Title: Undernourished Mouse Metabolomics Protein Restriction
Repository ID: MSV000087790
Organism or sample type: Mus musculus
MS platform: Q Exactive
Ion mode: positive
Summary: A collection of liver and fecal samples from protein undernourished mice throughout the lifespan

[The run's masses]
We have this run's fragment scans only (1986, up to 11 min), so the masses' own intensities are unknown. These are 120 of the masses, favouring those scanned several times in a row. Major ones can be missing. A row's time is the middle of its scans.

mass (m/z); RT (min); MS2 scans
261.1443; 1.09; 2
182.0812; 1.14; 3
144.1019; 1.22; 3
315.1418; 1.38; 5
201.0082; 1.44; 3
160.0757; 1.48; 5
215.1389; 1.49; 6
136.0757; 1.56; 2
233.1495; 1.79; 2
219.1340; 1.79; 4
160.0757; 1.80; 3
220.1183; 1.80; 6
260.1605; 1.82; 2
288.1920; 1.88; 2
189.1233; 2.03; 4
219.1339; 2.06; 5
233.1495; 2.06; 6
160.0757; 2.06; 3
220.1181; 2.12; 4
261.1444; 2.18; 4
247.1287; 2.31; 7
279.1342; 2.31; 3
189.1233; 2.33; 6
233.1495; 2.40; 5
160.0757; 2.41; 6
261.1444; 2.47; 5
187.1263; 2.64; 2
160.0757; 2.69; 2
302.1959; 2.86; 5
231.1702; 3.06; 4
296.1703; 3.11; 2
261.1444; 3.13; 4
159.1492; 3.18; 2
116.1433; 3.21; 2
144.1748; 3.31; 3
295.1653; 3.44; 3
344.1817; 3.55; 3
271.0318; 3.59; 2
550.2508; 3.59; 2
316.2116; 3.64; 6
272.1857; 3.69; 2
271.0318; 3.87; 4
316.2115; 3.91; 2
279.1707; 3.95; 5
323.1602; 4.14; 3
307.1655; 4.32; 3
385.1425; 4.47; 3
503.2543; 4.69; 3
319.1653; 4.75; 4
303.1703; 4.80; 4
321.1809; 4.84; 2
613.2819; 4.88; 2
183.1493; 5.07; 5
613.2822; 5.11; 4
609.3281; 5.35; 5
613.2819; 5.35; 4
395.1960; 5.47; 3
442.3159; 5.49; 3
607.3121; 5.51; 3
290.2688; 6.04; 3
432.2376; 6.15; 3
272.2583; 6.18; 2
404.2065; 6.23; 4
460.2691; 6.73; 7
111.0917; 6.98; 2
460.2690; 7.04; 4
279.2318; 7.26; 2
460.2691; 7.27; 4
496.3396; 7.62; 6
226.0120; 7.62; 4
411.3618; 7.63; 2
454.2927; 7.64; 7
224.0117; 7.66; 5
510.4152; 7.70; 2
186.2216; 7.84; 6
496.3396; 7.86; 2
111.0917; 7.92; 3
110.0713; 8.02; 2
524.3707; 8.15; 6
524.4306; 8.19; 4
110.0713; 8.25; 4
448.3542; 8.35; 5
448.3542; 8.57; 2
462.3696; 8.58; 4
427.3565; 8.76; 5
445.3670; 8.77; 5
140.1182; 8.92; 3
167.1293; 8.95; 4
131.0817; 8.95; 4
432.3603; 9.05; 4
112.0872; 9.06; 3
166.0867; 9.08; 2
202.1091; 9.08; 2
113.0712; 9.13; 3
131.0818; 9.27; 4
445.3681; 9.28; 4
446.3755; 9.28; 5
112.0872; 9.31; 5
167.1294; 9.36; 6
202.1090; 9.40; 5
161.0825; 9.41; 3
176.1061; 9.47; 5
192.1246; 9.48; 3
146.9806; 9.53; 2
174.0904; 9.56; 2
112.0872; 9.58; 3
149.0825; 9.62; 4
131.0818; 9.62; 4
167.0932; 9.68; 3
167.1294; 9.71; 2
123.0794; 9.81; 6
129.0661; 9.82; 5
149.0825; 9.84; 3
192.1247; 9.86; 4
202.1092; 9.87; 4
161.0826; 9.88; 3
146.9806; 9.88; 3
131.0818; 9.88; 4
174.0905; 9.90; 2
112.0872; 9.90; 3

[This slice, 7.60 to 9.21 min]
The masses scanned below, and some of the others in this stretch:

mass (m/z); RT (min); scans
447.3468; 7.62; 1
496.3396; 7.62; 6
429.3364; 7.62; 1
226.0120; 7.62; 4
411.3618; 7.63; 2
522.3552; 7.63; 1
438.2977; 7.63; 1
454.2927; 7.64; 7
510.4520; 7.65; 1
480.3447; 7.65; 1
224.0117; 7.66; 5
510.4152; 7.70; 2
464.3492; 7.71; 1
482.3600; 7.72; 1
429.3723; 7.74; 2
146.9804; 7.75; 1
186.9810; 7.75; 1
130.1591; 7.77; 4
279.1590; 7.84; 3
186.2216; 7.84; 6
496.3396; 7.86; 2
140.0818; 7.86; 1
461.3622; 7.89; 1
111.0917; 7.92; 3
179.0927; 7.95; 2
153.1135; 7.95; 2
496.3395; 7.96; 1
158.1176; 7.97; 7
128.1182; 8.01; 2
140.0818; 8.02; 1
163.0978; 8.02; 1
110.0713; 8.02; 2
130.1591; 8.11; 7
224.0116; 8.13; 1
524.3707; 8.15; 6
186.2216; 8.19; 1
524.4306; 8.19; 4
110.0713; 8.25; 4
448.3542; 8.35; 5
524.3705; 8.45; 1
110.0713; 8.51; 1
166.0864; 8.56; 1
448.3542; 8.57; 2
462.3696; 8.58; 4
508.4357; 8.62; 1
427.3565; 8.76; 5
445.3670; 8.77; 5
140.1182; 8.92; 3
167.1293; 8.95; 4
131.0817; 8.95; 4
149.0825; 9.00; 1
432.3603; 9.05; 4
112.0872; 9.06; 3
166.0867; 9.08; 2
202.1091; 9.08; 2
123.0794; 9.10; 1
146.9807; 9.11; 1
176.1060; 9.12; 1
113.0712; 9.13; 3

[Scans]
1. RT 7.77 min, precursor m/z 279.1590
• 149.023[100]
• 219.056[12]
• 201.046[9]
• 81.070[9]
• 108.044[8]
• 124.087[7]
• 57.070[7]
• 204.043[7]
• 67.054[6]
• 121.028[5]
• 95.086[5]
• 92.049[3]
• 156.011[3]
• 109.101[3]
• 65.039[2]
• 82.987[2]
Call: Level 3: C16H22O4 | [M+H]+ | Dibutyl phthalate or isomer | CCCCOC(=O)c1ccccc1C(=O)OCCCC The spectrum does not separate it from O=C1CCC2(CC1)OOC1(O2)C2CC3CC(C2)CC1C3.
Annotated peaks:
  m/z 149.023 C8H5O3+ loss of C8H18O
  m/z 121.028 C7H5O2+ loss of C9H18O2
  m/z 109.101 C8H13+ loss of C8H10O4
  m/z 95.086 C7H11+ loss of C9H12O4
  m/z 81.070 C6H9+ loss of C10H14O4
  m/z 67.054 C5H7+
  m/z 57.070 C4H9+

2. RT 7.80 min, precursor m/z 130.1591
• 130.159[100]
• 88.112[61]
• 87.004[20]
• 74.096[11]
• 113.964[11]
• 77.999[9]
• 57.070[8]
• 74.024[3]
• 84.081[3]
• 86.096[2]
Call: Composition C8H20N+; not identified further. Possibly formed in the source.
Annotated peaks:
  m/z 130.159 precursor
  m/z 88.112 C5H14N+ loss of C3H6
  m/z 74.096 C4H12N+ loss of C4H8
  m/z 57.070 C4H9+ loss of C4H11N

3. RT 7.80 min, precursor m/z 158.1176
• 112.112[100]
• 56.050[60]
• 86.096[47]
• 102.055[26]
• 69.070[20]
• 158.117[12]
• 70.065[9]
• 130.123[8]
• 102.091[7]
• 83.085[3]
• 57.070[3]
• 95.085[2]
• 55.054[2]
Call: C8H16NO2+; most likely C8H15NO2 as [M+H]+. No structure assigned.
Chance of each structure for C8H15NO2 [M+H]+:
  2-(ethenylamino)-4-methylpentanoic acid, C=CNC(CC(C)C)C(=O)O: 0.13
  2-methyl-4-(2-methylpropyl)-1,3-oxazolidin-5-one, CC(C)CC1NC(C)OC1=O: 0.04
  not listed: 0.83
Annotated peaks:
  m/z 158.117 precursor
  m/z 130.123 C7H16NO+ loss of CO
  m/z 112.112 C7H14N+ loss of CH2O2
  m/z 102.091 C5H12NO+ loss of C3H4O
  m/z 102.055 C4H8NO2+ loss of C4H8
  m/z 86.096 C5H12N+ loss of C3H4O2
  m/z 70.065 C4H8N+ loss of C4H8O2
  m/z 69.070 C5H9+ loss of C3H7NO2
  m/z 56.050 C3H6N+ loss of C5H10O2

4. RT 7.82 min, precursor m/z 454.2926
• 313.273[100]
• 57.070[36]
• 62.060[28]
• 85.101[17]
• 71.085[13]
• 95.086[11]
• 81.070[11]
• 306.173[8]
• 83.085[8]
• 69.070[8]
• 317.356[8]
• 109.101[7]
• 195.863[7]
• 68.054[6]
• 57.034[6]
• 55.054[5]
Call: lysophosphatidylethanolamine; LPE 16:0; C21H44NO7P; [M+H]+.
Annotated peaks:
  m/z 313.273 C19H37O3+ loss of C2H8NO4P
  m/z 109.101 C8H13+
  m/z 95.086 C7H11+
  m/z 85.101 C6H13+
  m/z 83.085 C6H11+
  m/z 81.070 C6H9+
  m/z 71.085 C5H11+
  m/z 69.070 C5H9+
  m/z 62.060 C2H8NO+
  m/z 57.070 C4H9+
  m/z 57.034 C3H5O+
  m/z 55.054 C4H7+

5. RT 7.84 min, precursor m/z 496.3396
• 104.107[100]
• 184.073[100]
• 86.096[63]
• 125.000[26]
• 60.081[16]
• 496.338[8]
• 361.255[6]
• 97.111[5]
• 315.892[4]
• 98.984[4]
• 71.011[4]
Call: LPC 16:0, C24H50NO7P, [M+H]+; lysophosphatidylcholine by its class-specific fragments.
Annotated peaks:
  m/z 496.338 precursor
  m/z 184.073 C5H15NO4P+
  m/z 125.000 C2H6O4P+
  m/z 104.107 C5H14NO+
  m/z 86.096 C5H12N+
  m/z 60.081 C3H10N+

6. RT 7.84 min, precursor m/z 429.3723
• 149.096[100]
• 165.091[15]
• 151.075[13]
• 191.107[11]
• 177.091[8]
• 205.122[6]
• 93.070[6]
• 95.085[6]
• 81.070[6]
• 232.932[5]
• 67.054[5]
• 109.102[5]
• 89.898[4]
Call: Composition C29H49O2+; not identified further.
Annotated peaks:
  m/z 205.122 C13H17O2+
  m/z 191.107 C12H15O2+
  m/z 177.091 C11H13O2+
  m/z 165.091 C10H13O2+
  m/z 151.075 C9H11O2+
  m/z 149.096 C10H13O+
  m/z 109.102 C8H13+
  m/z 95.085 C7H11+
  m/z 93.070 C7H9+
  m/z 81.070 C6H9+
  m/z 67.054 C5H7+

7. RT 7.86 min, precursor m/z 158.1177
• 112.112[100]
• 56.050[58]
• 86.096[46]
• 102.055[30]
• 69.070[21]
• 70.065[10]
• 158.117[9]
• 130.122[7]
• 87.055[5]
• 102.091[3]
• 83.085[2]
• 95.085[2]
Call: C8H16NO2+; most likely C8H15NO2 as [M+H]+. No structure assigned.
Chance of each structure for C8H15NO2 [M+H]+:
  2-(ethenylamino)-4-methylpentanoic acid, C=CNC(CC(C)C)C(=O)O: 0.13
  2-methyl-4-(2-methylpropyl)-1,3-oxazolidin-5-one, CC(C)CC1NC(C)OC1=O: 0.04
  not listed: 0.83
Annotated peaks:
  m/z 158.117 precursor
  m/z 130.122 C7H16NO+ loss of CO
  m/z 112.112 C7H14N+ loss of CH2O2
  m/z 102.055 C4H8NO2+ loss of C4H8
  m/z 86.096 C5H12N+ loss of C3H4O2
  m/z 70.065 C4H8N+ loss of C4H8O2
  m/z 69.070 C5H9+ loss of C3H7NO2
  m/z 56.050 C3H6N+ loss of C5H10O2

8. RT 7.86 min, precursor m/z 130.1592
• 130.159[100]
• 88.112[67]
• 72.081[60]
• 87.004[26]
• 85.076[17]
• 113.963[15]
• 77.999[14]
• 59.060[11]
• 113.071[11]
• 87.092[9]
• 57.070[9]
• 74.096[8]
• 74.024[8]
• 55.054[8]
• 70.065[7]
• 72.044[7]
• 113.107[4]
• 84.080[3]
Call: Composition C8H20N+; not identified further. Possibly formed in the source.
Annotated peaks:
  m/z 130.159 precursor
  m/z 88.112 C5H14N+ loss of C3H6
  m/z 74.096 C4H12N+ loss of C4H8
  m/z 72.081 C4H10N+ loss of C4H10
  m/z 57.070 C4H9+ loss of C4H11N
  m/z 55.054 C4H7+

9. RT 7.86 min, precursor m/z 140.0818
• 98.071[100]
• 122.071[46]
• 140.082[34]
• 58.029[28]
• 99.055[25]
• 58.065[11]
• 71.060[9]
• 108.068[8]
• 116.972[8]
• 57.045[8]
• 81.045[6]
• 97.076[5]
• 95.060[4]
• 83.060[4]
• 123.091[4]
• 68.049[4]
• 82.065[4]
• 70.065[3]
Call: C6H10N3O+; most likely C6H9N3O as [M+H]+. No structure assigned.
Annotated peaks:
  m/z 140.082 precursor
  m/z 122.071 C6H8N3+ loss of H2O
  m/z 99.055 C4H7N2O+ loss of C2H3N
  m/z 98.071 C4H8N3+ loss of C2H2O
  m/z 97.076 C5H9N2+ loss of HNCO
  m/z 95.060 C5H7N2+ loss of CH3NO
  m/z 83.060 C4H7N2+ loss of C2H3NO
  m/z 81.045 C4H5N2+ loss of C2H5NO
  m/z 71.060 C3H7N2+ loss of C3H3NO
  m/z 58.065 C3H8N+ loss of C3H2N2O
  m/z 58.029 C2H4NO+ loss of C4H6N2
  m/z 57.045 C2H5N2+ loss of C4H5NO

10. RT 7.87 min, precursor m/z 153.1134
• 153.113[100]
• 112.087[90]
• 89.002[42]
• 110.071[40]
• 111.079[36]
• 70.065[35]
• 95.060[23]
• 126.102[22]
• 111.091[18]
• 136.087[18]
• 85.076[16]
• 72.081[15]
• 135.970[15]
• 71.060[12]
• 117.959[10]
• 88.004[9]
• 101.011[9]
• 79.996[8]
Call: Composition C7H13N4+; not identified further.
Annotated peaks:
  m/z 153.113 precursor
  m/z 136.087 C7H10N3+ loss of NH3
  m/z 126.102 C6H12N3+ loss of HCN
  m/z 112.087 C5H10N3+ loss of C2H3N
  m/z 111.091 C6H11N2+ loss of CH2N2
  m/z 110.071 C5H8N3+ loss of C2H5N
  m/z 95.060 C5H7N2+ loss of C2H6N2
  m/z 85.076 C4H9N2+ loss of C3H4N2
  m/z 72.081 C4H10N+ loss of C3H3N3
  m/z 71.060 C3H7N2+ loss of C4H6N2
  m/z 70.065 C4H8N+ loss of C3H5N3

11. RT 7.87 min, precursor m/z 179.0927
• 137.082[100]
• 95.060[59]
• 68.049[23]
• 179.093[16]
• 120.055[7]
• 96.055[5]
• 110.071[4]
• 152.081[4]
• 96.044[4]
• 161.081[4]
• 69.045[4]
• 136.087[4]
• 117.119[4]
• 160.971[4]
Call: Composition C8H11N4O+; not identified further.
Annotated peaks:
  m/z 179.093 precursor
  m/z 161.081 C8H9N4+ loss of H2O
  m/z 152.081 C7H10N3O+ loss of HCN
  m/z 137.082 C6H9N4+ loss of C2H2O
  m/z 120.055 C6H6N3+ loss of C2H5NO
  m/z 110.071 C5H8N3+ loss of C3H3NO
  m/z 96.055 C4H6N3+ loss of C4H5NO
  m/z 96.044 C5H6NO+ loss of C3H5N3
  m/z 95.060 C5H7N2+ loss of C3H4N2O
  m/z 68.049 C4H6N+ loss of C4H5N3O

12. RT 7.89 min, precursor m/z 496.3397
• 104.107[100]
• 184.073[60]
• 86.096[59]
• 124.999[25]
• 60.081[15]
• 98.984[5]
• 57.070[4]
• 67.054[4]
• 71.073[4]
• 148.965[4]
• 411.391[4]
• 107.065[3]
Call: [M+H]+ of LPC 16:0, C24H50NO7P (rule-based lipid annotation). Branching and the place of the chain on the backbone are not determined.
Annotated peaks:
  m/z 184.073 C5H15NO4P+
  m/z 124.999 C2H6O4P+
  m/z 104.107 C5H14NO+
  m/z 98.984 H4O4P+
  m/z 86.096 C5H12N+
  m/z 60.081 C3H10N+
  m/z 57.070 C4H9+

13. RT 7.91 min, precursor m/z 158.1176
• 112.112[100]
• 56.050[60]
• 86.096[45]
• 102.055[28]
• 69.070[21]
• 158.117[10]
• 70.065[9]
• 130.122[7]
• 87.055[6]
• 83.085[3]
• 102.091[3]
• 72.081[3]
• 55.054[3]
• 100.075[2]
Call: C8H16NO2+; most likely C8H15NO2 as [M+H]+. No structure assigned. Class: Carboxylic acids and derivatives.
Chance of each structure for C8H15NO2 [M+H]+:
  2-(ethenylamino)-4-methylpentanoic acid, C=CNC(CC(C)C)C(=O)O: 0.13
  2-methyl-4-(2-methylpropyl)-1,3-oxazolidin-5-one, CC(C)CC1NC(C)OC1=O: 0.04
  not listed: 0.83
Annotated peaks:
  m/z 158.117 precursor
  m/z 130.122 C7H16NO+ loss of CO
  m/z 112.112 C7H14N+ loss of CH2O2
  m/z 102.055 C4H8NO2+ loss of C4H8
  m/z 86.096 C5H12N+ loss of C3H4O2
  m/z 70.065 C4H8N+ loss of C4H8O2
  m/z 69.070 C5H9+ loss of C3H7NO2
  m/z 56.050 C3H6N+ loss of C5H10O2

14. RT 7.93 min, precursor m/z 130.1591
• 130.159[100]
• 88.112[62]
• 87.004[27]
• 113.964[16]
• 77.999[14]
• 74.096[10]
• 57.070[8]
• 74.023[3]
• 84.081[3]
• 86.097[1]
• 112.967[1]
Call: Composition C8H20N+; not identified further. Possibly formed in the source.
Annotated peaks:
  m/z 130.159 precursor
  m/z 88.112 C5H14N+ loss of C3H6
  m/z 74.096 C4H12N+ loss of C4H8
  m/z 57.070 C4H9+ loss of C4H11N

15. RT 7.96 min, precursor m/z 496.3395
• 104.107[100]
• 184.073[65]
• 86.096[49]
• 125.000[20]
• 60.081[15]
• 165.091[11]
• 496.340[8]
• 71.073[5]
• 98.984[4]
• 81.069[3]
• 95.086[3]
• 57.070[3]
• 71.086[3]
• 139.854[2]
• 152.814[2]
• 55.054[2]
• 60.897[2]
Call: [M+H]+ of LPC 16:0, C24H50NO7P (rule-based lipid annotation). The spectrum gives chain length, not branching or attachment site.
Annotated peaks:
  m/z 496.340 precursor
  m/z 184.073 C5H15NO4P+
  m/z 165.091 C10H13O2+
  m/z 125.000 C2H6O4P+
  m/z 104.107 C5H14NO+
  m/z 98.984 H4O4P+
  m/z 86.096 C5H12N+
  m/z 60.081 C3H10N+

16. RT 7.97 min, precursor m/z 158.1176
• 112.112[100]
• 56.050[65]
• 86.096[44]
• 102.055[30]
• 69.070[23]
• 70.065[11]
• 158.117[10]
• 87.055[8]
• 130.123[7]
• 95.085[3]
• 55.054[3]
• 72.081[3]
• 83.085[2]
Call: C8H16NO2+; most likely C8H15NO2 as [M+H]+. No structure assigned.
Chance of each structure for C8H15NO2 [M+H]+:
  2-(ethenylamino)-4-methylpentanoic acid, C=CNC(CC(C)C)C(=O)O: 0.13
  2-methyl-4-(2-methylpropyl)-1,3-oxazolidin-5-one, CC(C)CC1NC(C)OC1=O: 0.04
  not listed: 0.83
Annotated peaks:
  m/z 158.117 precursor
  m/z 130.123 C7H16NO+ loss of CO
  m/z 112.112 C7H14N+ loss of CH2O2
  m/z 102.055 C4H8NO2+ loss of C4H8
  m/z 86.096 C5H12N+ loss of C3H4O2
  m/z 70.065 C4H8N+ loss of C4H8O2
  m/z 69.070 C5H9+ loss of C3H7NO2
  m/z 56.050 C3H6N+ loss of C5H10O2

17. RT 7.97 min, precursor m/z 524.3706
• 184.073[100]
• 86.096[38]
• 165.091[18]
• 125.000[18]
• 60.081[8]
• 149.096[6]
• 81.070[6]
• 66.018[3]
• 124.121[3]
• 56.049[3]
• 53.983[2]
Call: Composition C26H55NO7P+; not identified further. Class: Glycerophospholipids.
Annotated peaks:
  m/z 184.073 C5H15NO4P+
  m/z 165.091 C10H13O2+
  m/z 149.096 C10H13O+
  m/z 125.000 C2H6O4P+
  m/z 86.096 C5H12N+
  m/z 81.070 C6H9+
  m/z 60.081 C3H10N+

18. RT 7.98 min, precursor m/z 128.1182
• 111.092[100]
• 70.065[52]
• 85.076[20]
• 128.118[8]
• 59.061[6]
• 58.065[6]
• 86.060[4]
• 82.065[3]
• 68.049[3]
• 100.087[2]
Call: Level 3: related to the [M+H]+ ion of 1-Methylhistamine, Cn1cnc(CCN)c1, with +H2 (+2.0157 Da). So [M+H]+ of C6H13N3. The formula is firmer than the structure.
Annotated peaks:
  m/z 128.118 precursor
  m/z 111.092 C6H11N2+ loss of NH3
  m/z 82.065 C5H8N+ loss of CH6N2
  m/z 70.065 C4H8N+ loss of C2H6N2
  m/z 68.049 C4H6N+ loss of C2H8N2
  m/z 58.065 C3H8N+ loss of C3H6N2

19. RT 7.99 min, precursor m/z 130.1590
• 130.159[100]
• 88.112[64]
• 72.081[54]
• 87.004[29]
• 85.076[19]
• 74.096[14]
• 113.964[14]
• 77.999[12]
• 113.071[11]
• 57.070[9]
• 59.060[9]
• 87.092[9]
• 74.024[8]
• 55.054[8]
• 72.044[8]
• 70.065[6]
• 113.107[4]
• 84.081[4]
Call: Composition C8H20N+; not identified further. Possibly formed in the source.
Annotated peaks:
  m/z 130.159 precursor
  m/z 88.112 C5H14N+ loss of C3H6
  m/z 74.096 C4H12N+ loss of C4H8
  m/z 72.081 C4H10N+ loss of C4H10
  m/z 57.070 C4H9+ loss of C4H11N
  m/z 55.054 C4H7+

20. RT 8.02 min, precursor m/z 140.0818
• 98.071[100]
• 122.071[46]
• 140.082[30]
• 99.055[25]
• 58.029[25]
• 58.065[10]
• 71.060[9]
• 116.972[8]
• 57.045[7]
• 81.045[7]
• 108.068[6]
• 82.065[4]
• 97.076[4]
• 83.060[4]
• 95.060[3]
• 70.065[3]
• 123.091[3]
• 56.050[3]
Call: C6H10N3O+; most likely C6H9N3O as [M+H]+. No structure assigned.
Annotated peaks:
  m/z 140.082 precursor
  m/z 122.071 C6H8N3+ loss of H2O
  m/z 99.055 C4H7N2O+ loss of C2H3N
  m/z 98.071 C4H8N3+ loss of C2H2O
  m/z 82.065 C5H8N+ loss of CH2N2O
  m/z 81.045 C4H5N2+ loss of C2H5NO
  m/z 71.060 C3H7N2+ loss of C3H3NO
  m/z 58.065 C3H8N+ loss of C3H2N2O
  m/z 58.029 C2H4NO+ loss of C4H6N2
  m/z 57.045 C2H5N2+ loss of C4H5NO

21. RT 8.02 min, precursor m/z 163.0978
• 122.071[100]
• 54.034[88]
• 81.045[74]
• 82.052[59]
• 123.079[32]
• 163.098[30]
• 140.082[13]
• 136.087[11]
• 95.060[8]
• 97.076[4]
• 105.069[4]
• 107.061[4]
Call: Composition C8H11N4+; not identified further.
Annotated peaks:
  m/z 163.098 precursor
  m/z 136.087 C7H10N3+ loss of HCN
  m/z 123.079 C6H9N3+•
  m/z 122.071 C6H8N3+ loss of C2H3N
  m/z 97.076 C5H9N2+ loss of C3H2N2
  m/z 95.060 C5H7N2+ loss of C3H4N2
  m/z 81.045 C4H5N2+ loss of C4H6N2
  m/z 54.034 C3H4N+ loss of C5H7N3

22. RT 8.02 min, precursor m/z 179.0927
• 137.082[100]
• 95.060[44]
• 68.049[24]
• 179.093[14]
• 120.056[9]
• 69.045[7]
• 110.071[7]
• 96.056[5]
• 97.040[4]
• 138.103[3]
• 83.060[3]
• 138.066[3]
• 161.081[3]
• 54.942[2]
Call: Composition C8H11N4O+; not identified further.
Annotated peaks:
  m/z 179.093 precursor
  m/z 137.082 C6H9N4+ loss of C2H2O
  m/z 120.056 C6H6N3+ loss of C2H5NO
  m/z 110.071 C5H8N3+ loss of C3H3NO
  m/z 97.040 C4H5N2O+ loss of C4H6N2
  m/z 96.056 C4H6N3+ loss of C4H5NO
  m/z 95.060 C5H7N2+ loss of C3H4N2O
  m/z 69.045 C3H5N2+ loss of C5H6N2O
  m/z 68.049 C4H6N+ loss of C4H5N3O

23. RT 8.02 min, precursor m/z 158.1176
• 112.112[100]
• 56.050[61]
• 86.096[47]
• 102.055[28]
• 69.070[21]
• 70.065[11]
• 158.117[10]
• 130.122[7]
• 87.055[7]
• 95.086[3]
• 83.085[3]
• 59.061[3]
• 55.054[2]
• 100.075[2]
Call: C8H16NO2+; most likely C8H15NO2 as [M+H]+. No structure assigned. Class: Carboxylic acids and derivatives.
Chance of each structure for C8H15NO2 [M+H]+:
  2-(ethenylamino)-4-methylpentanoic acid, C=CNC(CC(C)C)C(=O)O: 0.13
  2-methyl-4-(2-methylpropyl)-1,3-oxazolidin-5-one, CC(C)CC1NC(C)OC1=O: 0.04
  not listed: 0.83
Annotated peaks:
  m/z 158.117 precursor
  m/z 130.122 C7H16NO+ loss of CO
  m/z 112.112 C7H14N+ loss of CH2O2
  m/z 102.055 C4H8NO2+ loss of C4H8
  m/z 86.096 C5H12N+ loss of C3H4O2
  m/z 70.065 C4H8N+ loss of C4H8O2
  m/z 69.070 C5H9+ loss of C3H7NO2
  m/z 56.050 C3H6N+ loss of C5H10O2

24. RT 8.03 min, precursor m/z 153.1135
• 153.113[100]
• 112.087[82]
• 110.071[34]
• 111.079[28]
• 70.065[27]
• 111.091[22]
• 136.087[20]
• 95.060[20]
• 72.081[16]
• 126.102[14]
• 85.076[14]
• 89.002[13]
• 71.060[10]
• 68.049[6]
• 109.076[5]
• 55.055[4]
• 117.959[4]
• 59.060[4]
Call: Composition C7H13N4+; not identified further.
Annotated peaks:
  m/z 153.113 precursor
  m/z 136.087 C7H10N3+ loss of NH3
  m/z 126.102 C6H12N3+ loss of HCN
  m/z 112.087 C5H10N3+ loss of C2H3N
  m/z 111.091 C6H11N2+ loss of CH2N2
  m/z 110.071 C5H8N3+ loss of C2H5N
  m/z 109.076 C6H9N2+ loss of CH4N2
  m/z 95.060 C5H7N2+ loss of C2H6N2
  m/z 85.076 C4H9N2+ loss of C3H4N2
  m/z 72.081 C4H10N+ loss of C3H3N3
  m/z 71.060 C3H7N2+ loss of C4H6N2
  m/z 70.065 C4H8N+ loss of C3H5N3
  m/z 68.049 C4H6N+ loss of C3H7N3
  m/z 59.060 C2H7N2+ loss of C5H6N2
  m/z 55.055 C4H7+ loss of C3H6N4

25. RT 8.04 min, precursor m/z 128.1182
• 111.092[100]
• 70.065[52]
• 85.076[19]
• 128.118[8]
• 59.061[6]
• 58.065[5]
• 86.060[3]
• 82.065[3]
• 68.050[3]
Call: C6H14N3+; most likely C6H13N3 as [M+H]+. No structure assigned.
Chance of each structure for C6H13N3 [M+H]+:
  2-(2-methyl-4,5-dihydroimidazol-1-yl)ethanamine, CC1=NCCN1CCN: 0.23
  (2-methyl-1,4,5,6-tetrahydropyrimidin-6-yl)methanamine, CC1=NCCC(CN)N1: 0.06
  2,6-dimethyl-1,4,5,6-tetrahydropyrimidin-4-amine, CC1=NC(N)CC(C)N1: 0.04
  not listed: 0.67
Annotated peaks:
  m/z 128.118 precursor
  m/z 111.092 C6H11N2+ loss of NH3
  m/z 85.076 C4H9N2+ loss of C2H5N
  m/z 70.065 C4H8N+ loss of C2H6N2
  m/z 59.061 C2H7N2+ loss of C4H7N
  m/z 58.065 C3H8N+ loss of C3H6N2

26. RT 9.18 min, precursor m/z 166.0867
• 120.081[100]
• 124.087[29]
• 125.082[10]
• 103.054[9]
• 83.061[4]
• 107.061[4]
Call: Likely Phenylalanine, NC(Cc1ccccc1)C(=O)O (C9H11NO2, [M+H]+).
Chance of each structure for C9H11NO2 [M+H]+:
  Phenylalanine, NC(Cc1ccccc1)C(=O)O: 0.90
  not listed: 0.10
Annotated peaks:
  m/z 120.081 C8H10N+ phenylalanine immonium
  m/z 103.054 C8H7+ loss of CH5NO2

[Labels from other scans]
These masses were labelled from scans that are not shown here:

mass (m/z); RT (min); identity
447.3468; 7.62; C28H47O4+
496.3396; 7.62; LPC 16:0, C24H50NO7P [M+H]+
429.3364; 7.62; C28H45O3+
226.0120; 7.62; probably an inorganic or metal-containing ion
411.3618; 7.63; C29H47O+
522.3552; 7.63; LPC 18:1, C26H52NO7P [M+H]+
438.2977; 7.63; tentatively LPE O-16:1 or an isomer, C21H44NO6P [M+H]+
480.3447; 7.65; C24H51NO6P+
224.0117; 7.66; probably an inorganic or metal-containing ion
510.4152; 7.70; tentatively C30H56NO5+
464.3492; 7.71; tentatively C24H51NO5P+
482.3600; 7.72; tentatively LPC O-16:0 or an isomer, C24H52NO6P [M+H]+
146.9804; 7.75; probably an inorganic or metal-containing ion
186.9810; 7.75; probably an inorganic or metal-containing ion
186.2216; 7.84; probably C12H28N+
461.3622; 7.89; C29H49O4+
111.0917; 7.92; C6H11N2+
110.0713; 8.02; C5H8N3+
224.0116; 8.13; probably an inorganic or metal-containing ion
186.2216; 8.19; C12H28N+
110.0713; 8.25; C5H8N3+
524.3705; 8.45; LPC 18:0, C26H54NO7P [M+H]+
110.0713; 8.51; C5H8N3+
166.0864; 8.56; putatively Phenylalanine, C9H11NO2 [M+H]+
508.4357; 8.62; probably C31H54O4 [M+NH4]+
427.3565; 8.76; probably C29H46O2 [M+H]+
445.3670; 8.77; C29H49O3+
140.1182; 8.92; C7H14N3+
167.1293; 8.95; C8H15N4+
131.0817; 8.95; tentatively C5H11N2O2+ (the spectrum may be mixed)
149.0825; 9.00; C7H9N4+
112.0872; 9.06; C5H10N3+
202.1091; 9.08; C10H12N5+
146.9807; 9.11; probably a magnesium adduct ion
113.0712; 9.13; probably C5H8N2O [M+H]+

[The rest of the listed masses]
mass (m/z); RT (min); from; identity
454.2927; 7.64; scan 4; LPE 16:0, C21H44NO7P [M+H]+
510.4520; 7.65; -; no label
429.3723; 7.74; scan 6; C29H49O2+
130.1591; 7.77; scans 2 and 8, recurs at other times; C8H20N+ (perhaps background, or a peak's tail)
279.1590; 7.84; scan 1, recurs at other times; tentatively Dibutyl phthalate or an isomer, C16H22O4 [M+H]+, usually a lab contaminant (perhaps background, or a peak's tail)
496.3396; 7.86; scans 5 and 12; LPC 16:0, C24H50NO7P [M+H]+
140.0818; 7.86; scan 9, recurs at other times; probably C6H9N3O [M+H]+ (perhaps background, or a peak's tail)
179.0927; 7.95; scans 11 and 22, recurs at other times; C8H11N4O+ (perhaps background, or a peak's tail)
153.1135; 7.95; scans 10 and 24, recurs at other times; C7H13N4+ (perhaps background, or a peak's tail)
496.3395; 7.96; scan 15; LPC 16:0, C24H50NO7P [M+H]+
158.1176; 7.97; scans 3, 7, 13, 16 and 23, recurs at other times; probably C8H15NO2 [M+H]+ (perhaps background, or a peak's tail)
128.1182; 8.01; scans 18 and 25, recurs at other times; probably C6H13N3 [M+H]+ (perhaps background, or a peak's tail)
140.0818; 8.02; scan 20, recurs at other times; probably C6H9N3O [M+H]+ (perhaps background, or a peak's tail)
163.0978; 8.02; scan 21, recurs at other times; C8H11N4+ (perhaps background, or a peak's tail)
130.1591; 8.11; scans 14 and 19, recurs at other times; C8H20N+ (perhaps background, or a peak's tail)
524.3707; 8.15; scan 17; C26H55NO7P+
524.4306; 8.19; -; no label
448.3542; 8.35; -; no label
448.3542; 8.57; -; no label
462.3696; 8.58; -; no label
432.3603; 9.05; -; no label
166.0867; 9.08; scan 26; likely Phenylalanine, C9H11NO2 [M+H]+
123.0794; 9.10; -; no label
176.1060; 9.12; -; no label